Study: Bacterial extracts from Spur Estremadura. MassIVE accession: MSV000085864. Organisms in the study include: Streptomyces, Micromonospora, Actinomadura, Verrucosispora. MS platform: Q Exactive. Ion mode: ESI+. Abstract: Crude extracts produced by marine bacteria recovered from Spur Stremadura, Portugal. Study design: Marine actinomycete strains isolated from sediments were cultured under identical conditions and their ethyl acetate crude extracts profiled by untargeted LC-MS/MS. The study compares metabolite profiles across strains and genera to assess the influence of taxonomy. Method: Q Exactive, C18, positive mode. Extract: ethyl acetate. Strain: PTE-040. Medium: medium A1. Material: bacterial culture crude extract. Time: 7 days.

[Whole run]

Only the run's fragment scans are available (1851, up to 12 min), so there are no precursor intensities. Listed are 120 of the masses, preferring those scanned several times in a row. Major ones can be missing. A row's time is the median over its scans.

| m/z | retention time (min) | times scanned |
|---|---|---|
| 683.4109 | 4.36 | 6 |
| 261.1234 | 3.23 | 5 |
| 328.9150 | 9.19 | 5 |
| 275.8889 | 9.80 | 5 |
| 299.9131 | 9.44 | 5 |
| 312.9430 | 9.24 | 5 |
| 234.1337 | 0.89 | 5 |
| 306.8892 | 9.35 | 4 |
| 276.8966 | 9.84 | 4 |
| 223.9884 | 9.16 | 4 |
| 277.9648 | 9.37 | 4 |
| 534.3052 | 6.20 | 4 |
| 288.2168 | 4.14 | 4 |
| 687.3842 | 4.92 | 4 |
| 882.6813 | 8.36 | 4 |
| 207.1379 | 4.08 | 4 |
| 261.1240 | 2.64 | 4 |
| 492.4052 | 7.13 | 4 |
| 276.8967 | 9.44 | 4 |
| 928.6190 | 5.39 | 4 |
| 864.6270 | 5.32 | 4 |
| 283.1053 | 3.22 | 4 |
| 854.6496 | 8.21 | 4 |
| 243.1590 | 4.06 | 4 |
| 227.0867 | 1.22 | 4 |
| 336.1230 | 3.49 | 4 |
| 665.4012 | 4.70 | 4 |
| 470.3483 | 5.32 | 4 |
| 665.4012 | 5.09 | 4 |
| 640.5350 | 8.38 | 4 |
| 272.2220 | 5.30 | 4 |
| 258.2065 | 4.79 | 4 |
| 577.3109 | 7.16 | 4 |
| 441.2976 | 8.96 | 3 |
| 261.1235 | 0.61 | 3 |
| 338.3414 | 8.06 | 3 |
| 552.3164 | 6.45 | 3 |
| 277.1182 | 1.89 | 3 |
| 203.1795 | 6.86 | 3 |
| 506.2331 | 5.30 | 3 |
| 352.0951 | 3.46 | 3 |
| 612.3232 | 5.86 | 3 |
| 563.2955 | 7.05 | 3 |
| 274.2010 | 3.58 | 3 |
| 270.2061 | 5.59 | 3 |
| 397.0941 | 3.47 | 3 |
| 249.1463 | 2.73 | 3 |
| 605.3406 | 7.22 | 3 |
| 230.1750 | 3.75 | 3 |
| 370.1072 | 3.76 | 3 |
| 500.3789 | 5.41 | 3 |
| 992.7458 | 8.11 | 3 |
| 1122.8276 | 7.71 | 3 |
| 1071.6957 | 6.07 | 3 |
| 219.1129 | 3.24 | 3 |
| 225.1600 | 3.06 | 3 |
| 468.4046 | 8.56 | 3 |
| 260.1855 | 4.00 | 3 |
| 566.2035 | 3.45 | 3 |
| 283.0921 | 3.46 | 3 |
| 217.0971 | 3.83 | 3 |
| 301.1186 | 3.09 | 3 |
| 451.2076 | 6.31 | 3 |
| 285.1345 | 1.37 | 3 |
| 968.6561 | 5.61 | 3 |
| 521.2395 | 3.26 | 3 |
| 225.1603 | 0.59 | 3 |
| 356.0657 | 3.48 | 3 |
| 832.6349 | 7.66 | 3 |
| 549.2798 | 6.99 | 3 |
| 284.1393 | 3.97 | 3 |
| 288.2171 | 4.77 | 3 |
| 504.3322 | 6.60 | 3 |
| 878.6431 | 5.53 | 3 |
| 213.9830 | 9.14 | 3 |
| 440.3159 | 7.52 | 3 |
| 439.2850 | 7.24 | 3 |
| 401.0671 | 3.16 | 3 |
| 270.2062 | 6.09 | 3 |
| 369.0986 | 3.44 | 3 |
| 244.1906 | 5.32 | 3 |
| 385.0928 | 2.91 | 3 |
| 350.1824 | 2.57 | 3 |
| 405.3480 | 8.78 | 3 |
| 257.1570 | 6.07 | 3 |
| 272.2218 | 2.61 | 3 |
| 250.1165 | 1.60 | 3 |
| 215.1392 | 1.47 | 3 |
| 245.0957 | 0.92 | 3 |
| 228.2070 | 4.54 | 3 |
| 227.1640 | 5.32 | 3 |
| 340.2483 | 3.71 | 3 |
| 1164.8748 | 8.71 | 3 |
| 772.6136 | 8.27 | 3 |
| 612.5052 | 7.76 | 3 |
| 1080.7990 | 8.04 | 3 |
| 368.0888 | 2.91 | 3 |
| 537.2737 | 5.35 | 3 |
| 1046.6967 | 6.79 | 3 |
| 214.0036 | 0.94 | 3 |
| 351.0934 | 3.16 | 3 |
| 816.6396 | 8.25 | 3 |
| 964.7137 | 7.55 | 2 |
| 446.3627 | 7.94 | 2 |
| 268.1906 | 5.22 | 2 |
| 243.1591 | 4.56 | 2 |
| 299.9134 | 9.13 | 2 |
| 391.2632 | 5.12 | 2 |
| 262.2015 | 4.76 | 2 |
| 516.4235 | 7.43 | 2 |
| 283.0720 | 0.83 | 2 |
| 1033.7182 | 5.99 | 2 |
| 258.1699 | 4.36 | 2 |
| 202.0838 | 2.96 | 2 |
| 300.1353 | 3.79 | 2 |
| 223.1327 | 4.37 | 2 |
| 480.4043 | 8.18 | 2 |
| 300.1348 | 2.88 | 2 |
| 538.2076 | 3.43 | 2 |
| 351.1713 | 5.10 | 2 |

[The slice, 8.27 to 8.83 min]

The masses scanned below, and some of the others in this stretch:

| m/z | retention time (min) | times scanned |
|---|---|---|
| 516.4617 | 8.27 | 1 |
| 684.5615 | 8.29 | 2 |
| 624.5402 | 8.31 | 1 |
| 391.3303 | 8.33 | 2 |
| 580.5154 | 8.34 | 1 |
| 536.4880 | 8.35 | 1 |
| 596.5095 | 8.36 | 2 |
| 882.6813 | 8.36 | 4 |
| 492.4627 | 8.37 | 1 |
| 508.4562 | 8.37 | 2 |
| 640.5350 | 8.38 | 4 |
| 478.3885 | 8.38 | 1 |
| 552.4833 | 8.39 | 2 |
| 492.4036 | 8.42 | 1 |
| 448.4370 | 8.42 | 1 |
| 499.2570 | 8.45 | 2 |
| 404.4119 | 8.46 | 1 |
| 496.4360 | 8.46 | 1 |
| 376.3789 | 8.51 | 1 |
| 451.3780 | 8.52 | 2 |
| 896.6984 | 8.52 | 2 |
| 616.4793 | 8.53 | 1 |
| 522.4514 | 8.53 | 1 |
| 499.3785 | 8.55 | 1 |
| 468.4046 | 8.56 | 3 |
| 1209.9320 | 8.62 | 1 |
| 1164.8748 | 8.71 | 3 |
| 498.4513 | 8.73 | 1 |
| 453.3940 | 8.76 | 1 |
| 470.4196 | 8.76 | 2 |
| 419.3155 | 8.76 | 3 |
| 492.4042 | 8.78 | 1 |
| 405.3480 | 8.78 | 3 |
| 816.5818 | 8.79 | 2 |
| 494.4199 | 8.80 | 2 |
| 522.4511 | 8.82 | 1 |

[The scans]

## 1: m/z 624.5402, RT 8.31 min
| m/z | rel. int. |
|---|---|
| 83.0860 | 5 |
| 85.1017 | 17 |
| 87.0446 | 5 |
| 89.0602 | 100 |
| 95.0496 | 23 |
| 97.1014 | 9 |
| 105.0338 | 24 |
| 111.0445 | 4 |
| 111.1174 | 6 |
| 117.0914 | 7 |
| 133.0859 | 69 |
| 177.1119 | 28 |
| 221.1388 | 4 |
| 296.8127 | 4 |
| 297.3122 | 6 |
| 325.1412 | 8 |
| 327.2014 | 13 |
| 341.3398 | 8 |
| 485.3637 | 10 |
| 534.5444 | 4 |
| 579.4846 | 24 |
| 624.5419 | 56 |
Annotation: Ion C34H74NO8+, likely [M+NH4]+ of C34H70O8; structure open.
Possible structures for C34H70O8 [M+NH4]+ (probability): CCCCCCCCCCCCCCCCCCCCOCCOCCOCCOCCOCCOCCOCCO (in silico), p=0.16; CC(C)CCCC(C)CCCC(C)CCCC(C)CCOCCOCCOCCOCCOCCOCCOCCO, p=0.06; something else, p=0.78

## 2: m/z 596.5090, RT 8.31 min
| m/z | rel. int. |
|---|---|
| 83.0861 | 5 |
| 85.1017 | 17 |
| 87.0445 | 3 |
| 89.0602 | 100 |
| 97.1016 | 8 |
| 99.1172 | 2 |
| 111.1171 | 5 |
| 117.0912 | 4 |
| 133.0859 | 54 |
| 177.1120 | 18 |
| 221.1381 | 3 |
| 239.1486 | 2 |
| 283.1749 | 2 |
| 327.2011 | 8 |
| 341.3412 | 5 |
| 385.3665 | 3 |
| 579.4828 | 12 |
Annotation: Ion C32H70NO8+, likely [M+NH4]+ of C32H66O8; structure open.
Possible structures for C32H66O8 [M+NH4]+ (probability): CCCCCCCCCCCCCCCCCCOCCOCCOCCOCCOCCOCCOCCO, p=0.51; something else, p=0.49

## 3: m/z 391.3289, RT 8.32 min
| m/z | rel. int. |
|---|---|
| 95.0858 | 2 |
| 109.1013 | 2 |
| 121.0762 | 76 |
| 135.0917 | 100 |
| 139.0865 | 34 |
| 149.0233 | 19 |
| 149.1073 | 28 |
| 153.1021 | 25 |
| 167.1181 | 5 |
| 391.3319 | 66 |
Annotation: Fragments with one fitting formula: 153.1021 C8H13N2O+, 149.1073 C9H13N2+, 139.0865 C7H11N2O+, 135.0917 C8H11N2+, 121.0762 C7H9N2+.

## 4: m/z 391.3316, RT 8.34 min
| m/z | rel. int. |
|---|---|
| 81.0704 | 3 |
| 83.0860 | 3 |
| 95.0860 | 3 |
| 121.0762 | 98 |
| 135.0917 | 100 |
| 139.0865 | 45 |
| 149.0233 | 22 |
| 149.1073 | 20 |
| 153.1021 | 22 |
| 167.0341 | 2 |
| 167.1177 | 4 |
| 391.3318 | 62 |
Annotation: Ion formula probably C24H43N2O2+.

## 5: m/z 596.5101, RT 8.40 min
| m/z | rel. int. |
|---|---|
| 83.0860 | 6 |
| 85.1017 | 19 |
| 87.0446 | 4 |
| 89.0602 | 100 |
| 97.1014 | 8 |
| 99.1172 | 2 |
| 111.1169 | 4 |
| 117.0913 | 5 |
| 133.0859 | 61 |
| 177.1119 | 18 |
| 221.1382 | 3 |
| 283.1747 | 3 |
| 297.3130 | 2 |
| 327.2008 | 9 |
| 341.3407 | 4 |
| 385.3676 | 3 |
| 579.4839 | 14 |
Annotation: Assigned ions: 579.4839 C32H67O8+, 85.1017 C6H13+. Ion C32H70NO8+, likely [M+NH4]+ of C32H66O8; structure open.
Possible structures for C32H66O8 [M+NH4]+ (probability): CCCCCCCCCCCCCCCCCCOCCOCCOCCOCCOCCOCCOCCO, p=0.51; something else, p=0.49

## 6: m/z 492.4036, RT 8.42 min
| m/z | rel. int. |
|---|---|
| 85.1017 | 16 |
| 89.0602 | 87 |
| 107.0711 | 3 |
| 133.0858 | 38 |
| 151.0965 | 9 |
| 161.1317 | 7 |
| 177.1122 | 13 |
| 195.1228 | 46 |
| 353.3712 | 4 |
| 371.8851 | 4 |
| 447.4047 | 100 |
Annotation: Fragments with one fitting formula: 151.0965 C6H15O4+, 133.0858 C6H13O3+, 89.0602 C4H9O2+, 85.1017 C6H13+.

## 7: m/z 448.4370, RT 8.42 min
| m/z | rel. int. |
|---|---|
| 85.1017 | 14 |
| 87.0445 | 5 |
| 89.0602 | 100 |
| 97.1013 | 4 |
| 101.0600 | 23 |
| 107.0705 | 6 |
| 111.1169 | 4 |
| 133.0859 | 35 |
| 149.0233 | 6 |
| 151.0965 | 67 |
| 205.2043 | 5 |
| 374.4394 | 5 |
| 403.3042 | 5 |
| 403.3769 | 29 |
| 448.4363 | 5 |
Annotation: Assigned product ions: 403.3769 C24H51O4+, 151.0965 C6H15O4+, 107.0705 C4H11O3+, 101.0600 C5H9O2+, 87.0445 C4H7O2+, 85.1017 C6H13+. Ion C26H58NO4+, likely [M+NH4]+ of C26H54O4; structure open.

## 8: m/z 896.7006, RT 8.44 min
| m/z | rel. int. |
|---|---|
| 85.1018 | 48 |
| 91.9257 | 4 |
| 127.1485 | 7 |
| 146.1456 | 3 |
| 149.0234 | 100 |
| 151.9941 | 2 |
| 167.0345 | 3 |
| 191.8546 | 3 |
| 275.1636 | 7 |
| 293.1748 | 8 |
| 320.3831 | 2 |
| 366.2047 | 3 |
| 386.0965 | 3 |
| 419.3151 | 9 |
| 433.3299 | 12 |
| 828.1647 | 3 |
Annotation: Fragments with one fitting formula: 127.1485 C9H19+, 85.1018 C6H13+.

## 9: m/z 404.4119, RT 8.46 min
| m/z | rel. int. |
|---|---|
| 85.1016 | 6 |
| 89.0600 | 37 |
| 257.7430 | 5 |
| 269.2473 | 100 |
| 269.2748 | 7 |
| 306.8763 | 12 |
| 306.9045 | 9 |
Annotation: Fragments with one fitting formula: 89.0600 C4H9O2+, 85.1016 C6H13+.

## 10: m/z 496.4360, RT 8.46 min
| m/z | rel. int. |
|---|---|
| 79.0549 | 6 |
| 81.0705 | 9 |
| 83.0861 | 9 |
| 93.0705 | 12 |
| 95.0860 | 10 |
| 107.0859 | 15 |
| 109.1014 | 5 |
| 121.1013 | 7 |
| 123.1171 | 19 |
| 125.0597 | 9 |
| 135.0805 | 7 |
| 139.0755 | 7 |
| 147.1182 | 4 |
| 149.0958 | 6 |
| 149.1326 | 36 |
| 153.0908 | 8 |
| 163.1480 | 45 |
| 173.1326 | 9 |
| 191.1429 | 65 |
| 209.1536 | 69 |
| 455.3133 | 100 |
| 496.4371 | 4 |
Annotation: Ion C30H58NO4+, likely [M+NH4]+ of C30H54O4; structure open.

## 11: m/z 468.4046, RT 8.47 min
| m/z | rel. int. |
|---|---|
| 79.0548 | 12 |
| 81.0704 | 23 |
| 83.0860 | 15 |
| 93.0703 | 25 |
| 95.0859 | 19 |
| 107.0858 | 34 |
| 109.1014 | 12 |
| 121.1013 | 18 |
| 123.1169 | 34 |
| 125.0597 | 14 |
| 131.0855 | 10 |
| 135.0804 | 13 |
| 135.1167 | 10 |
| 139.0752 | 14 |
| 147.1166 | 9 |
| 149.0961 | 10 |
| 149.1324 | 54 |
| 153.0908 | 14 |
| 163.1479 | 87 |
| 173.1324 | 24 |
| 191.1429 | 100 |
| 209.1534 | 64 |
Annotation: Assigned ions: 209.1534 C13H21O2+, 191.1429 C13H19O+, 163.1479 C12H19+, 149.1324 C11H17+, 123.1169 C9H15+, 107.0858 C8H11+. The ion is C28H54NO4+.

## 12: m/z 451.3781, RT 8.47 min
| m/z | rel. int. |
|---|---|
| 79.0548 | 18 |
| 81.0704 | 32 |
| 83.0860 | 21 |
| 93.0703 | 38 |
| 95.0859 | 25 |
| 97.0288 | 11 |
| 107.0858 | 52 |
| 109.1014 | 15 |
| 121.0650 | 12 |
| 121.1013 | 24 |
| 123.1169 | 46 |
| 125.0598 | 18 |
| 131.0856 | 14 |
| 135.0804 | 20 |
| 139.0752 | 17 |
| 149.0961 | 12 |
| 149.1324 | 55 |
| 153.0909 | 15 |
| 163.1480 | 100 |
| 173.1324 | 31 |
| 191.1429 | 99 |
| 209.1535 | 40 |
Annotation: Ion formula probably C28H51O4+.

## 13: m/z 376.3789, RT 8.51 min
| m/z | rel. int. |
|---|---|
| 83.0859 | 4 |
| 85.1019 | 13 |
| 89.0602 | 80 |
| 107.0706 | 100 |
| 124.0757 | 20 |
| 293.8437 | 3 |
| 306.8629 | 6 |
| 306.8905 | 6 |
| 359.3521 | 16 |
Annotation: Precursor loses NH3 to 359.3521. Fragment formulas: 359.3521 C22H47O3+, 107.0706 C4H11O3+, 85.1019 C6H13+. [M+NH4]+ of C22H46O3; a weak lead is 2-(2-octadecoxyethoxy)ethanol, CCCCCCCCCCCCCCCCCCOCCOCCO or something close to it.
Possible structures for C22H46O3 [M+NH4]+ (probability): 2-(2-octadecoxyethoxy)ethanol, CCCCCCCCCCCCCCCCCCOCCOCCO, p=0.42; 2-[2-(16-methylheptadecoxy)ethoxy]ethanol, CC(C)CCCCCCCCCCCCCCCOCCOCCO, p=0.16; something else, p=0.42

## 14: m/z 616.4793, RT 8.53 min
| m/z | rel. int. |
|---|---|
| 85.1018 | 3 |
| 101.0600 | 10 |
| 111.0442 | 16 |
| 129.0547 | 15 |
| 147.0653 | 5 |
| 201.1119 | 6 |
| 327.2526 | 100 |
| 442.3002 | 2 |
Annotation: Ion C34H66NO8+, likely [M+NH4]+ of C34H62O8; structure open. Likely class: Fatty Acyls.

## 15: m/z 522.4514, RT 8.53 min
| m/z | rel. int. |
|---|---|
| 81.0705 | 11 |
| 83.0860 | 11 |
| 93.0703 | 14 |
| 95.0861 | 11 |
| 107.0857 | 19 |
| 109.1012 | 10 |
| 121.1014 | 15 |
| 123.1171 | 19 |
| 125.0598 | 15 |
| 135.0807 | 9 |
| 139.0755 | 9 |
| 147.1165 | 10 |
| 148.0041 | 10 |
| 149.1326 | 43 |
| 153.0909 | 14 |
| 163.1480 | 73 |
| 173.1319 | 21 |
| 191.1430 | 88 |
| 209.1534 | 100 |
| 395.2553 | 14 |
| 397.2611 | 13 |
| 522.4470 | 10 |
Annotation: Assigned ions: 209.1534 C13H21O2+, 191.1430 C13H19O+, 173.1319 C13H17+, 163.1480 C12H19+, 149.1326 C11H17+, 107.0857 C8H11+. Ion formula probably C32H60NO4+.

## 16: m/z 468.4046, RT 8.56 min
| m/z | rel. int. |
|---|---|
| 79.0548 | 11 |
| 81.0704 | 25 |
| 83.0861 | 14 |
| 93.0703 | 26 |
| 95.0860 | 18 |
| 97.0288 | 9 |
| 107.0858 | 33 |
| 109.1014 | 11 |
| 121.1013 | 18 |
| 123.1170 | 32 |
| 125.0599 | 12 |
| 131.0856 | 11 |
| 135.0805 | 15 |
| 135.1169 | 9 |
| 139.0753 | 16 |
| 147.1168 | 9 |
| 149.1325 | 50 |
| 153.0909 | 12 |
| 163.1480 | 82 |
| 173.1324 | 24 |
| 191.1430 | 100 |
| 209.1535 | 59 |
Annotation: Peaks explained: 209.1535 C13H21O2+, 191.1430 C13H19O+, 163.1480 C12H19+, 149.1325 C11H17+. The ion is C28H54NO4+.

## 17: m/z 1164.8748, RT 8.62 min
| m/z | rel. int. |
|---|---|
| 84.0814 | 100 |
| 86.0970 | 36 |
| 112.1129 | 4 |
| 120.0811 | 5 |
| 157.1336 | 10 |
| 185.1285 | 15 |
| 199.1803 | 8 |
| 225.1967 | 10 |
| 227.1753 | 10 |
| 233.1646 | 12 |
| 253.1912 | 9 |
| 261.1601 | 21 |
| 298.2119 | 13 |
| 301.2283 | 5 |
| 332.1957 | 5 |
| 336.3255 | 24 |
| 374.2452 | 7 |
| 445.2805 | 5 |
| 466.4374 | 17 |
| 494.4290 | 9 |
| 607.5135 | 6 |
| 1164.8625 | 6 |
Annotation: Fragments with one fitting formula: 157.1336 C8H17N2O+, 86.0970 C5H12N+, 84.0814 C5H10N+.

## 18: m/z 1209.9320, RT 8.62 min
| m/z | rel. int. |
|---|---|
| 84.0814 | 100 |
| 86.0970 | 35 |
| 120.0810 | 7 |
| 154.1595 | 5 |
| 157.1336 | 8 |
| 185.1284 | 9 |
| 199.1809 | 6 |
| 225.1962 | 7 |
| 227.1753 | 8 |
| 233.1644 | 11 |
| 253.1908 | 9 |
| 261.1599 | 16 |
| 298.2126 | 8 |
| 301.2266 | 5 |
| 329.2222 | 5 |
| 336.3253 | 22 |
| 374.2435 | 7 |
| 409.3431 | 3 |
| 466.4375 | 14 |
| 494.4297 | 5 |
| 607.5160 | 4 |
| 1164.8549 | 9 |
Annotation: Fragments with one fitting formula: 157.1336 C8H17N2O+, 120.0810 C8H10N+, 86.0970 C5H12N+, 84.0814 C5H10N+.

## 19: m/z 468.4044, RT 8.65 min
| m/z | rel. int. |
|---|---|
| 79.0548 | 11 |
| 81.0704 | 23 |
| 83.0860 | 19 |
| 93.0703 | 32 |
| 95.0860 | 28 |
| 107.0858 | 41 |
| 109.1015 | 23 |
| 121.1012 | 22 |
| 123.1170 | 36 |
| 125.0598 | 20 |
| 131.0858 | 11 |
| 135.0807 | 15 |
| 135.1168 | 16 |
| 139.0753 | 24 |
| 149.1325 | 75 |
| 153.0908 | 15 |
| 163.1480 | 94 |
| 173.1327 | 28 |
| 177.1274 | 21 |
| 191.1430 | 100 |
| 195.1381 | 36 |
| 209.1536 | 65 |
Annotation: Assigned ions: 191.1430 C13H19O+, 163.1480 C12H19+. The ion is C28H54NO4+.

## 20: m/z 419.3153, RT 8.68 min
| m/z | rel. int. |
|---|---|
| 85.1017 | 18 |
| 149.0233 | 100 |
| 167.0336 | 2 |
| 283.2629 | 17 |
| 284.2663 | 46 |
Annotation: Likely Diisononyl phthalate, CC(C)CCCCCCOC(=O)c1ccccc1C(=O)OCCCCCCC(C)C or a close isomer (C26H42O4, [M+H]+). Likely class: Benzene and substituted derivatives.

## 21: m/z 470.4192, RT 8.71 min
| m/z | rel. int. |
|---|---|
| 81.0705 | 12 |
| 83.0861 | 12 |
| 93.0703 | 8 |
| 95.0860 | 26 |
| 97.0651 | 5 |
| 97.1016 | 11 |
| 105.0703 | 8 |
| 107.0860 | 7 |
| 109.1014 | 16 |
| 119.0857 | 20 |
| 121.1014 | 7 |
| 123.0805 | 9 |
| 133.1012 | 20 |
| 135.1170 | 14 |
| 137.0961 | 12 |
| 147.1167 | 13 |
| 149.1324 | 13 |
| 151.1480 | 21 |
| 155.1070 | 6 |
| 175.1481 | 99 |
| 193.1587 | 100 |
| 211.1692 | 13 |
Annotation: Ion C28H56NO4+, likely [M+NH4]+ of C28H52O4; structure open. Likely class: Fatty Acyls.

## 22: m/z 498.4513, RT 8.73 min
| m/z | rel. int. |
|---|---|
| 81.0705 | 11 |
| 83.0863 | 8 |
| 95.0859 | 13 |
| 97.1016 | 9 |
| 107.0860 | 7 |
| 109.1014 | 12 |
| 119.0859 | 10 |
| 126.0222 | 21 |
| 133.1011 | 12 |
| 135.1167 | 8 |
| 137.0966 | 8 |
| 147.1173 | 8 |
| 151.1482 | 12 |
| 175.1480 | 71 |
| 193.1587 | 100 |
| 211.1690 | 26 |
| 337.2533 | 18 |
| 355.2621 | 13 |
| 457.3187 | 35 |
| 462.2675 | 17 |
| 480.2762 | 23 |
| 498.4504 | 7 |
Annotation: Ion C30H60NO4+, likely [M+NH4]+ of C30H56O4; structure open.

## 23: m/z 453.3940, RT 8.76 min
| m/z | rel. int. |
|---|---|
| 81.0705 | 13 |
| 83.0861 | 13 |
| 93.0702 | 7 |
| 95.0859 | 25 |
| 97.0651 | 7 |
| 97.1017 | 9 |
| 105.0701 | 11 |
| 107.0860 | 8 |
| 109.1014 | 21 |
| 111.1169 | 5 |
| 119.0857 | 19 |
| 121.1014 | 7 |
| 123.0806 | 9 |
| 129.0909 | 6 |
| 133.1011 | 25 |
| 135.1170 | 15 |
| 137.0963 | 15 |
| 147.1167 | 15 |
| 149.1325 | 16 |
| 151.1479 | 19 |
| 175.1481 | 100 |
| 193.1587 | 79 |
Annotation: Elutes with scan 21, and together they fit one molecule, C28H52O4, as [M+NH4]+ there and [M+H]+ here. So this ion is probably C28H53O4+.

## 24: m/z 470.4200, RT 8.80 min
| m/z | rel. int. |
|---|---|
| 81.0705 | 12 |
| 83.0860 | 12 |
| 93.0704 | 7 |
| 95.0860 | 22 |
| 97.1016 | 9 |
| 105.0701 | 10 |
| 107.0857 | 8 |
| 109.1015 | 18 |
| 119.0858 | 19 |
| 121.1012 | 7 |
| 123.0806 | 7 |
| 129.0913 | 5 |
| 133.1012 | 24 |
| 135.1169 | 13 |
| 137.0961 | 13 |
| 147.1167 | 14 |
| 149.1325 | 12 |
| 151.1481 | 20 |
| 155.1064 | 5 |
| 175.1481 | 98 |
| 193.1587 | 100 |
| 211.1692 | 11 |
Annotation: The ion is C28H56NO4+.

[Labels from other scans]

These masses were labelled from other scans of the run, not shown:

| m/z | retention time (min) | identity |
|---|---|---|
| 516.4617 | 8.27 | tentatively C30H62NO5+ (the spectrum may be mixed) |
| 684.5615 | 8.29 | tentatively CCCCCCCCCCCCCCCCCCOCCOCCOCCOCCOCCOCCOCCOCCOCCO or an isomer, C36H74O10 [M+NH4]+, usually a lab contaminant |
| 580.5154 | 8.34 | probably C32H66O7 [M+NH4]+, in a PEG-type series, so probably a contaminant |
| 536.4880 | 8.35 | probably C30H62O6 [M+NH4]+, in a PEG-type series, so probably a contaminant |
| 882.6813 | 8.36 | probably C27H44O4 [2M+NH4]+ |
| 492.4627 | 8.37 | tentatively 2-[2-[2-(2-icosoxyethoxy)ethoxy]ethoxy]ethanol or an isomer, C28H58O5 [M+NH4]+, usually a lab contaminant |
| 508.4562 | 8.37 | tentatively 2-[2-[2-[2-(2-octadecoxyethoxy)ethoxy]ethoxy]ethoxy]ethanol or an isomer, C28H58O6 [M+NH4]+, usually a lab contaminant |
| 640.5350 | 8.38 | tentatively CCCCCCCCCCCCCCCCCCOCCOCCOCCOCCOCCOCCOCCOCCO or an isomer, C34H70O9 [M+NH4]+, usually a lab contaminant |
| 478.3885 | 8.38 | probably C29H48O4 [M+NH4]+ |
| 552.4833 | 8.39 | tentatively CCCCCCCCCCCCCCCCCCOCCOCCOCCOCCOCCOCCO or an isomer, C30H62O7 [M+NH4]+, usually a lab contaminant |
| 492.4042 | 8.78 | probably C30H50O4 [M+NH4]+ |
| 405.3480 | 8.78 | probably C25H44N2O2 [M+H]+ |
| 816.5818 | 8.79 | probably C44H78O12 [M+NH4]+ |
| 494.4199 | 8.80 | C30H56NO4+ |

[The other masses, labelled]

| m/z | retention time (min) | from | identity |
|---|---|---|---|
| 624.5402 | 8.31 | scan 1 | probably C34H70O8 [M+NH4]+, in a PEG-type series, so probably a contaminant |
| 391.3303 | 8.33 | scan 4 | tentatively C24H43N2O2+ |
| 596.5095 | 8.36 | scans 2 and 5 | probably C32H66O8 [M+NH4]+, in a PEG-type series, so probably a contaminant |
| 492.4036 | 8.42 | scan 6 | not assigned |
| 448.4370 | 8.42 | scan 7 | probably C26H54O4 [M+NH4]+, in a PEG-type series, so probably a contaminant |
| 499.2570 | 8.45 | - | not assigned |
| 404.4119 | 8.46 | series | likely an ethoxylated polymer, one of a series 44.026 Da apart in neutral mass |
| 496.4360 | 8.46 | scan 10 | probably C30H54O4 [M+NH4]+ |
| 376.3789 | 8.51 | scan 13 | tentatively 2-(2-octadecoxyethoxy)ethanol or an isomer, C22H46O3 [M+NH4]+, usually a lab contaminant |
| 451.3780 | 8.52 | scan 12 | tentatively C28H51O4+ |
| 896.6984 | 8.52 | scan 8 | not assigned |
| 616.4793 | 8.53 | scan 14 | probably C34H62O8 [M+NH4]+ |
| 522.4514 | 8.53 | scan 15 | tentatively C32H60NO4+ |
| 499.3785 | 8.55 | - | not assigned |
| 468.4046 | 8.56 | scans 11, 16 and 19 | C28H54NO4+ |
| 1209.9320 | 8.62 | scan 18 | not assigned |
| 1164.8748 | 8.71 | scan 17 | not assigned |
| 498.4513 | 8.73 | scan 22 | probably C30H56O4 [M+NH4]+ |
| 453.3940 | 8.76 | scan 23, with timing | probably [M+H]+ of the molecule that gives 470.4196 (C28H52O4) |
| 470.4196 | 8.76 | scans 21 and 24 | probably C28H52O4 [M+NH4]+ |
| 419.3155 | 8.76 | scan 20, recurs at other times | likely Diisononyl phthalate or an isomer, C26H42O4 [M+H]+, usually a lab contaminant (perhaps background, or a peak's tail) |
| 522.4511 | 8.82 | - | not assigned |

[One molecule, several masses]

- At 8.76 min, 2 masses probably come from one molecule, C28H52O4: 470.4196 [M+NH4]+ and 453.3940 [M+H]+.